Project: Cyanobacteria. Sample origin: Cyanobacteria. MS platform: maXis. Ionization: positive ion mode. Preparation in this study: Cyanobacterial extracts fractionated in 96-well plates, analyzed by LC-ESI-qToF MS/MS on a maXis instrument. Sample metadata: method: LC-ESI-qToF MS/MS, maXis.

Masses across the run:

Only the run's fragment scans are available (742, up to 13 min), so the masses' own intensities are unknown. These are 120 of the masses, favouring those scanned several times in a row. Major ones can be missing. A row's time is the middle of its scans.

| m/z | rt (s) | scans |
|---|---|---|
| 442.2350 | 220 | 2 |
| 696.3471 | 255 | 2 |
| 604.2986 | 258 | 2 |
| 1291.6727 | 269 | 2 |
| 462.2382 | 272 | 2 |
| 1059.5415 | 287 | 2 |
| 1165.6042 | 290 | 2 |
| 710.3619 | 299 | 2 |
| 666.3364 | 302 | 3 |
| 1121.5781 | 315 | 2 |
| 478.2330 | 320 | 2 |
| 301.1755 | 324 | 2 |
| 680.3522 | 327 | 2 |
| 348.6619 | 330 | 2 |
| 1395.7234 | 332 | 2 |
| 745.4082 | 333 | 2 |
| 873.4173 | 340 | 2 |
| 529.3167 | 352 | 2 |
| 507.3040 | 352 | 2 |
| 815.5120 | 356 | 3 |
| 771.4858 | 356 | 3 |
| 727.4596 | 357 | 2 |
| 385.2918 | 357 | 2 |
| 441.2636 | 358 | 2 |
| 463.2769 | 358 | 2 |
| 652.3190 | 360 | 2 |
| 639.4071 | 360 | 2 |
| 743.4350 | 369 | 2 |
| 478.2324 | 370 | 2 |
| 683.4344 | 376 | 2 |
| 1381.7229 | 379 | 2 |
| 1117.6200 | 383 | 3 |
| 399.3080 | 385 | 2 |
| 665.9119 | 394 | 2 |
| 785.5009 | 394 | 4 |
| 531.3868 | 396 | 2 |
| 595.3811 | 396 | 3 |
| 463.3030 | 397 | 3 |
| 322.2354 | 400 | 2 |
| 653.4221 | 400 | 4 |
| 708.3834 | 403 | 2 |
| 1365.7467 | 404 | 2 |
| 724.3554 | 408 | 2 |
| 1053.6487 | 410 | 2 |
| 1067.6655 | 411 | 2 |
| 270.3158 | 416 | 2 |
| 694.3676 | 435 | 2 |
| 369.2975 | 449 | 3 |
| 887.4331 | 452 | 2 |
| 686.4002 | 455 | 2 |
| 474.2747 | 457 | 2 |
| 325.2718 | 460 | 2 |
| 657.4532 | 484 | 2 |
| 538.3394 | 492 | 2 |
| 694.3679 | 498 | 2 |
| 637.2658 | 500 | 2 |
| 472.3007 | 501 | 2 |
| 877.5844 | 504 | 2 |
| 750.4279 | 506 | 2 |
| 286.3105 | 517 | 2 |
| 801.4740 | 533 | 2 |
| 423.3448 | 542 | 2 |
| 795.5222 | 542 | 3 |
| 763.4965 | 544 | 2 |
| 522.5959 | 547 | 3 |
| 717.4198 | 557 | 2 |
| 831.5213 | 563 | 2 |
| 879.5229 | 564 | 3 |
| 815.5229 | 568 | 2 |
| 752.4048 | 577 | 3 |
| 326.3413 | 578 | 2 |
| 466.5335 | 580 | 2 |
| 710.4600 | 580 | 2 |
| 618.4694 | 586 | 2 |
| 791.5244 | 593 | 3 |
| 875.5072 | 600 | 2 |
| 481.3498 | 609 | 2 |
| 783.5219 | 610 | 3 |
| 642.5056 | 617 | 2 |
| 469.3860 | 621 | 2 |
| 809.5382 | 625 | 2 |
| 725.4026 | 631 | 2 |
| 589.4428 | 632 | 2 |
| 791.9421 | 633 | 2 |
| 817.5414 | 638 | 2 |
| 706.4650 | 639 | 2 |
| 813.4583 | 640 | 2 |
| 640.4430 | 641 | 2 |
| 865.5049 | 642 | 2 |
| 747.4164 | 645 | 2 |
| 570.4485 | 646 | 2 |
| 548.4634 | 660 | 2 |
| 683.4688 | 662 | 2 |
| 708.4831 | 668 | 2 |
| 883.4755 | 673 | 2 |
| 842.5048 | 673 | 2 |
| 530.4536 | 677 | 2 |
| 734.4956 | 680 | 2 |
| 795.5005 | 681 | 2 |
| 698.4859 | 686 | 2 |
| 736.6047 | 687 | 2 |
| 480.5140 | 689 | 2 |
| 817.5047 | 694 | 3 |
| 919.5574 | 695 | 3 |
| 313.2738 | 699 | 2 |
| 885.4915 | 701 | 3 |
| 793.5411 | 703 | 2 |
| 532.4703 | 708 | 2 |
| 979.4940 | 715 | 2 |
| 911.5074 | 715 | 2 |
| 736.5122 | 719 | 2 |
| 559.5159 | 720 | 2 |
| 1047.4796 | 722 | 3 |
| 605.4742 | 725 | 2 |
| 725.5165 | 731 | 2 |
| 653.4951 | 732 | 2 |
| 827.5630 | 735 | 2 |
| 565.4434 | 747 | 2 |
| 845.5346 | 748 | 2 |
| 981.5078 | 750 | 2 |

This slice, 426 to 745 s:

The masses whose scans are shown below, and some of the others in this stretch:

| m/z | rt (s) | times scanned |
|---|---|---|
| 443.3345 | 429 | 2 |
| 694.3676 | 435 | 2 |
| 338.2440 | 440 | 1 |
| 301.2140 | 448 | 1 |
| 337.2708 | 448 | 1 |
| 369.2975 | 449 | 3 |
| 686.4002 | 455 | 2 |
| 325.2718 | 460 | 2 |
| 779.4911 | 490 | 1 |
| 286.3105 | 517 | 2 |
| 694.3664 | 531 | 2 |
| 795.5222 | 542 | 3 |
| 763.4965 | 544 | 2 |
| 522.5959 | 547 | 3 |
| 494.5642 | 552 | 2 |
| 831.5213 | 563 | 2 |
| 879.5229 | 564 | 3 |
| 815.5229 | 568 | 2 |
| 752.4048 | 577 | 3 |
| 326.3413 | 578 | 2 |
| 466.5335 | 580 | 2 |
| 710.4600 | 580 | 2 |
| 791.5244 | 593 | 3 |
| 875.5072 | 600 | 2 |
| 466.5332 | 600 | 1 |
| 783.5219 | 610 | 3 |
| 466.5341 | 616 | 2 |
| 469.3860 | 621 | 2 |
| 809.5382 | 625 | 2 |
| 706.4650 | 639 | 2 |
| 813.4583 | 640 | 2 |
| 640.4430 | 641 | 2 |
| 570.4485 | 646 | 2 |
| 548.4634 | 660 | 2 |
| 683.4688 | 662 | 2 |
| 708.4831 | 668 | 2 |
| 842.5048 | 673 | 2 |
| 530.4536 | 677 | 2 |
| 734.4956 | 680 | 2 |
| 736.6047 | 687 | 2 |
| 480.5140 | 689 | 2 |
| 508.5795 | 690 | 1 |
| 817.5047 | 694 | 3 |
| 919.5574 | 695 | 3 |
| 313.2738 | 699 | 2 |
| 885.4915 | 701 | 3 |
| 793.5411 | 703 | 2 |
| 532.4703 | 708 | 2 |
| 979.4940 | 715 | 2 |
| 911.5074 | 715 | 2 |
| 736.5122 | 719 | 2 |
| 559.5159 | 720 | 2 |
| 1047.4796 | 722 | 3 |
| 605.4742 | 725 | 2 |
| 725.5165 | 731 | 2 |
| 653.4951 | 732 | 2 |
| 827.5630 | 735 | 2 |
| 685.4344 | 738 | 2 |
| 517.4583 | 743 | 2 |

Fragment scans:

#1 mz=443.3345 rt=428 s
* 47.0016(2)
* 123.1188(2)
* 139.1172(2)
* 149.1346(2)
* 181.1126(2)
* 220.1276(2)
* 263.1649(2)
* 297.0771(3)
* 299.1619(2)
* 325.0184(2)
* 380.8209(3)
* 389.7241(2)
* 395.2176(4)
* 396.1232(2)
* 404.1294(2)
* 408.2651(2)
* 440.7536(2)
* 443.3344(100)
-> Ion formula C23H48NaO6+; adduct and structure open. This ion alone may not settle the call.

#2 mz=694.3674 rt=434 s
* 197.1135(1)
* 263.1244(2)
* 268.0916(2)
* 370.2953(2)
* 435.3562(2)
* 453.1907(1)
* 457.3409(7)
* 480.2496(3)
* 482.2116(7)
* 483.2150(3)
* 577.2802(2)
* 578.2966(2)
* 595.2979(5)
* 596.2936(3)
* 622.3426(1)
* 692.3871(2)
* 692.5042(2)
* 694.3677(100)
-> [M+Na]+ of C36H53N3O9; best candidate, uncertain: palmyramide A, CCCC1OC(=O)C(C(C)C)N=C(O)C(C(C)C)N(C)C(=O)C2CCCN2C(=O)C(Cc2ccccc2)OC(=O)C(C)OC(=O)C1(C)C. (p = 0.52).
Structure candidates for C36H53N3O9 [M+Na]+, most likely first:
  palmyramide A, CCCC1OC(=O)C(C(C)C)N=C(O)C(C(C)C)N(C)C(=O)C2CCCN2C(=O)C(Cc2ccccc2)OC(=O)C(C)OC(=O)C1(C)C: 52%
  something else: 48%

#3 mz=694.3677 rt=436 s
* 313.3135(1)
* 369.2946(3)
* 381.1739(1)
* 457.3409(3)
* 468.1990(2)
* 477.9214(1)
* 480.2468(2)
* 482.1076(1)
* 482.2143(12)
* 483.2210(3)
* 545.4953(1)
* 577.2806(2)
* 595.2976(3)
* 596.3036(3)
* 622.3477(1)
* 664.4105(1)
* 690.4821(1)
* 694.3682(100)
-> [M+Na]+ of C36H53N3O9; probably palmyramide A, CCCC1OC(=O)C(C(C)C)N=C(O)C(C(C)C)N(C)C(=O)C2CCCN2C(=O)C(Cc2ccccc2)OC(=O)C(C)OC(=O)C1(C)C or a near isomer. (p = 0.75).
Assigned peaks:
  313.3135 = C20H41O2+
  369.2946 = C20H42NaO4+
  694.3682 = C36H53N3NaO9+ (precursor)
Structure candidates for C36H53N3O9 [M+Na]+, most likely first:
  palmyramide A, CCCC1OC(=O)C(C(C)C)N=C(O)C(C(C)C)N(C)C(=O)C2CCCN2C(=O)C(Cc2ccccc2)OC(=O)C(C)OC(=O)C1(C)C: 43%
  something else: 57%

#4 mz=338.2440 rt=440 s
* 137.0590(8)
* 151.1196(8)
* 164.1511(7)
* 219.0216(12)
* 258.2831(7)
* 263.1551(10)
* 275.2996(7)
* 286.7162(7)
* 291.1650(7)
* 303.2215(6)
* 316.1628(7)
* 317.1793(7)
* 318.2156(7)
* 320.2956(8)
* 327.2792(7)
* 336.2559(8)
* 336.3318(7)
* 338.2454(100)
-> Best ion formula, uncertain: C21H33NNaO+. This ion alone may not settle the call.

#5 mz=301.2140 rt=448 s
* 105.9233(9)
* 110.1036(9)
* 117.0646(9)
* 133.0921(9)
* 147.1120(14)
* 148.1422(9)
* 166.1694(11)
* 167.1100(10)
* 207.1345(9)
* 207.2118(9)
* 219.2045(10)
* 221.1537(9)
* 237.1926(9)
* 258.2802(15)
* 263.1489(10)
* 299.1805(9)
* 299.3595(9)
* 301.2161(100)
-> Best ion formula, uncertain: C20H29O2+. A better scan would help confirm this.

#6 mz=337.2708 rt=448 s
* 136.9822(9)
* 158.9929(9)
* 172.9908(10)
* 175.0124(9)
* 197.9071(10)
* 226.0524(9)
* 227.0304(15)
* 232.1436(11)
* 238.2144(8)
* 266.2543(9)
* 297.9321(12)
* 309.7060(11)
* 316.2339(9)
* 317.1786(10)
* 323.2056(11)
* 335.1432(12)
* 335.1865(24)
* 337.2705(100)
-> Best ion formula, uncertain: C21H37O3+. A better scan would help confirm this.

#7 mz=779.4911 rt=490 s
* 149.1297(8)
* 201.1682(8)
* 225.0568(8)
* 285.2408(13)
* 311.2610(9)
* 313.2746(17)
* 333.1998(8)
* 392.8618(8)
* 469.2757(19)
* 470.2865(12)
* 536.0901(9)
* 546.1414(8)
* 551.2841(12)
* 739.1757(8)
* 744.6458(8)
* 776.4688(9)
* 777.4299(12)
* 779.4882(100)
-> Best ion formula, uncertain: C38H76KO13+. This ion alone may not settle the call.

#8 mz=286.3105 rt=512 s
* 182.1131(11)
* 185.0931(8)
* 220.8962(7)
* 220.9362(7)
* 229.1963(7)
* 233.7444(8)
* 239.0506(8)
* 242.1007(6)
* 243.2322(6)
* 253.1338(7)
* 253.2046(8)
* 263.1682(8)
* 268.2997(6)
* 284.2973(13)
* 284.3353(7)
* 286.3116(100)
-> Best ion formula, uncertain: C18H40NO+.

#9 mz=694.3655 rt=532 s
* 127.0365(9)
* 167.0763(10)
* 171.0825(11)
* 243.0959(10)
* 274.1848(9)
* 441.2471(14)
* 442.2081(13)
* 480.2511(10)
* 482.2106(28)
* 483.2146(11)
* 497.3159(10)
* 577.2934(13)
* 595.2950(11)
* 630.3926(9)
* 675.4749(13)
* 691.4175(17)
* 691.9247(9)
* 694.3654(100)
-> Best ion formula, uncertain: C40H48N5O6+. A better scan would help confirm this. (p = 0.53).
Assigned peaks:
  243.0959 = C10H15N2O5+
  274.1848 = C11H24N5O3+
  482.2106 = C29H28N3O4+
  595.2950 = C35H39N4O5+ (loss of C5H9NO)
  694.3654 = C40H48N5O6+ (precursor)

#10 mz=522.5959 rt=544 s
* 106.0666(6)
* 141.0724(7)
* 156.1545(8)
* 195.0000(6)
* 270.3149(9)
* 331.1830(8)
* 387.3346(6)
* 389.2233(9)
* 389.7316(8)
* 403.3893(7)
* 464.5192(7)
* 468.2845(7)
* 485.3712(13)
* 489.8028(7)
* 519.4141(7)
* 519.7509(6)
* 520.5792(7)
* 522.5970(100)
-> Best ion formula, uncertain: C36H76N+. A better scan would help confirm this.

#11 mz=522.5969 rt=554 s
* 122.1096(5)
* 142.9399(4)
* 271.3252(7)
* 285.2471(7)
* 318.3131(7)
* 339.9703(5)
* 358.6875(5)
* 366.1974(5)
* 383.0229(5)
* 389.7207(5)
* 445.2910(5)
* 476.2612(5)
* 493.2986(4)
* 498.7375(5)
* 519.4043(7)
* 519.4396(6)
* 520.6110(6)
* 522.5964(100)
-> Best ion formula, uncertain: C36H76N+.

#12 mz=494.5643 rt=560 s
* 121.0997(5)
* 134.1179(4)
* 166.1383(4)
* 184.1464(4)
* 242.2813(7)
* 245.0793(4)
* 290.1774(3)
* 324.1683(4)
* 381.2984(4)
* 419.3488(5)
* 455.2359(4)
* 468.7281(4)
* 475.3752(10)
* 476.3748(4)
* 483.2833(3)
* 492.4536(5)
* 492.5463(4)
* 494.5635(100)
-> Best ion formula, uncertain: C34H72N+. A better scan would help confirm this.

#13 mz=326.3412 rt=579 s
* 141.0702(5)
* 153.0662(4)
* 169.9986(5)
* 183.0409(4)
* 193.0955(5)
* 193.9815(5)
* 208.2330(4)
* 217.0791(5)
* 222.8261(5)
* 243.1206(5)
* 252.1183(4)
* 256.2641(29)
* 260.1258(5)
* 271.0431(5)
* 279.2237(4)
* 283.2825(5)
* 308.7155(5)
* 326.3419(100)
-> Ion formula C21H44NO+; adduct and structure open. A better scan would help confirm this.

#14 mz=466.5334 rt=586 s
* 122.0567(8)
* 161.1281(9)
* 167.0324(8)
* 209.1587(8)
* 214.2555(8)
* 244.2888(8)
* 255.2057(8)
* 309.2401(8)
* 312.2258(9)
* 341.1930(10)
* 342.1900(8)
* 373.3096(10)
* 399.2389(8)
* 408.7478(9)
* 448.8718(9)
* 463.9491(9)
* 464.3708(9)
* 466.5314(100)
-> Best ion formula, uncertain: C32H68N+. A better scan would help confirm this.

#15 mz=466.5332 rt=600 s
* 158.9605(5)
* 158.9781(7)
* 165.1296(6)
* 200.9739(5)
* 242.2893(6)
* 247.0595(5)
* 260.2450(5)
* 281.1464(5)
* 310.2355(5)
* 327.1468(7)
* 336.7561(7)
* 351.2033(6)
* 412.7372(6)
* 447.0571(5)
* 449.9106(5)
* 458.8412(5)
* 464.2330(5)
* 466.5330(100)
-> Best ion formula, uncertain: C32H68N+. A better scan would help confirm this.

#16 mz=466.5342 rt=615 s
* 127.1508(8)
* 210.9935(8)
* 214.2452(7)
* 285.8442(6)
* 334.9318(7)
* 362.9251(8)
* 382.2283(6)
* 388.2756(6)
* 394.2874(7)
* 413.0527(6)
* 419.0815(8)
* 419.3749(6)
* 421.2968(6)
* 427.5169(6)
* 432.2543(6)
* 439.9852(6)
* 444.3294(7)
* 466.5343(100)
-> Best ion formula, uncertain: C32H68N+. A better scan would help confirm this.

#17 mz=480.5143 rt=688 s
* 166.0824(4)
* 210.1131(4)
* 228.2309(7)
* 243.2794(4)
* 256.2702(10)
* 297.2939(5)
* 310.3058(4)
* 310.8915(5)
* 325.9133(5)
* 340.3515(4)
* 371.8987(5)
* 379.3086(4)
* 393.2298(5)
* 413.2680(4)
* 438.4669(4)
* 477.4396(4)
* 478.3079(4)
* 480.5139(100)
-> Best ion formula, uncertain: C32H66NO+. A better scan would help confirm this.

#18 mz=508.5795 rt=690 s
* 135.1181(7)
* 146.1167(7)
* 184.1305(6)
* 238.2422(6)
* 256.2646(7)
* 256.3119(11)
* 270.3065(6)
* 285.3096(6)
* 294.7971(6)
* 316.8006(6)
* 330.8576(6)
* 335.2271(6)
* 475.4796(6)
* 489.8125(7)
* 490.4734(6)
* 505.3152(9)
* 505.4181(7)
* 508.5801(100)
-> Best ion formula, uncertain: C35H74N+. A better scan would help confirm this.

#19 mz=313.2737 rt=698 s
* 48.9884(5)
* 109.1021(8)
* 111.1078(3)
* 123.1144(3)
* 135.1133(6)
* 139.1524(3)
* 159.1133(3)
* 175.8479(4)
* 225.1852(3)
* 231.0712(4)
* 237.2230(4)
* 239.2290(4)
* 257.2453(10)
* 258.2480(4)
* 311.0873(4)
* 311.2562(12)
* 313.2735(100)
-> Best ion formula, uncertain: C19H37O3+. This spectrum alone may not be enough to confirm it.

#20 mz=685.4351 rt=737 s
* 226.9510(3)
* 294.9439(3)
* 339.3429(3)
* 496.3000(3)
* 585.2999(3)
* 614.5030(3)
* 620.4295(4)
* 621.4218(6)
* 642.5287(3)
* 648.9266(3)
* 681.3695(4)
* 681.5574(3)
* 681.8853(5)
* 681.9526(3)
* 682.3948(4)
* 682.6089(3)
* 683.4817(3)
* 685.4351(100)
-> Best ion formula, uncertain: C42H63NaO4P+. This ion alone may not settle the call.

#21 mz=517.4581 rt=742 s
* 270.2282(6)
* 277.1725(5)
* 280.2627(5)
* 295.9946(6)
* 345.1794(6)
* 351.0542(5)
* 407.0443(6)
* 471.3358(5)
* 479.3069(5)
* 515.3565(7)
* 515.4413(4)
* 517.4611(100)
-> Ion formula C32H62NaO3+; adduct and structure open. This ion alone may not settle the call.

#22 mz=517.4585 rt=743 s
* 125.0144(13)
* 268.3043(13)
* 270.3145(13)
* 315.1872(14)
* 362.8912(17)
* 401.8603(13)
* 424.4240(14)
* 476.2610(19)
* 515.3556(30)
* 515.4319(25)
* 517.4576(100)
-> Ion formula C32H62NaO3+; adduct and structure open. This ion alone may not settle the call.

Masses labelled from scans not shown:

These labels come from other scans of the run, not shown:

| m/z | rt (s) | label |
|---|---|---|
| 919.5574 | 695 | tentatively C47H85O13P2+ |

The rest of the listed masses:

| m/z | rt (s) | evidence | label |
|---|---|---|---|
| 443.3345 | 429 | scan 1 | probably C23H48NaO6+ |
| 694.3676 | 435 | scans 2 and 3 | likely palmyramide A or an isomer, C36H53N3O9 [M+Na]+ |
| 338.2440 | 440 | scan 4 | tentatively C21H33NNaO+ |
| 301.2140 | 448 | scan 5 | tentatively C20H29O2+ |
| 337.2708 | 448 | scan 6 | tentatively C21H37O3+ |
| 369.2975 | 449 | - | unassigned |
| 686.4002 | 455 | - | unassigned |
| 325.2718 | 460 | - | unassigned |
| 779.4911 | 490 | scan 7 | tentatively C38H76KO13+ |
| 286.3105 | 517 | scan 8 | tentatively C18H40NO+ |
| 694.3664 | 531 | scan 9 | tentatively C40H48N5O6+ |
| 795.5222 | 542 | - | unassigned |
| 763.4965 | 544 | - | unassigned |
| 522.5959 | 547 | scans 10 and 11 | tentatively C36H76N+ |
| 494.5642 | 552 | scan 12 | tentatively C34H72N+ |
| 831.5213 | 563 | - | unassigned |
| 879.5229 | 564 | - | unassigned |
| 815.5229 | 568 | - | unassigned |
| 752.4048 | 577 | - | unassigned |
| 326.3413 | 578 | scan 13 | probably C21H44NO+ |
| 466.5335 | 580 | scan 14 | tentatively C32H68N+ |
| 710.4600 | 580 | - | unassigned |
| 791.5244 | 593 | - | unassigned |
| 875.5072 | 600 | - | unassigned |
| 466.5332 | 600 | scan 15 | tentatively C32H68N+ |
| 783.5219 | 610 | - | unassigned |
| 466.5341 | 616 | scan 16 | tentatively C32H68N+ |
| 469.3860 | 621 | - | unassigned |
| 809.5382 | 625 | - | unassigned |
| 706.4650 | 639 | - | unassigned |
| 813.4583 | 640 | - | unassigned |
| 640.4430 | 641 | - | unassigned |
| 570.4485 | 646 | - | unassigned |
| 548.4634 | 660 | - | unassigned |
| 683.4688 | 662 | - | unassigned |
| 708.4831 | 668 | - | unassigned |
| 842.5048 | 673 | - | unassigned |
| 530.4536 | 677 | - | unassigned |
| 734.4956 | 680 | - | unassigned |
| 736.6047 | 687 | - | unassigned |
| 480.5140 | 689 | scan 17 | tentatively C32H66NO+ |
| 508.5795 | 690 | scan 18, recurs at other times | tentatively C35H74N+ (perhaps background, or a peak's tail) |
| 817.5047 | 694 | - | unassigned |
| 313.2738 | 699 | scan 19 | tentatively C19H37O3+ |
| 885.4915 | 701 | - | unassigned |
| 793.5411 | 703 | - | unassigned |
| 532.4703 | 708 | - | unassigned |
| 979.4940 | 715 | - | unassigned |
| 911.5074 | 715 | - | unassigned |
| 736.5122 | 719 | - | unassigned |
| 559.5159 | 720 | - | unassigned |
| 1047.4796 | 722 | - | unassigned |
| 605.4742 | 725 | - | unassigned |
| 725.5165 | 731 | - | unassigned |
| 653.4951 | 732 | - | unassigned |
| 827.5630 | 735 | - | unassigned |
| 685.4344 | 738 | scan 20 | tentatively C42H63NaO4P+ |
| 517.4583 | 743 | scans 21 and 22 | probably C32H62NaO3+ |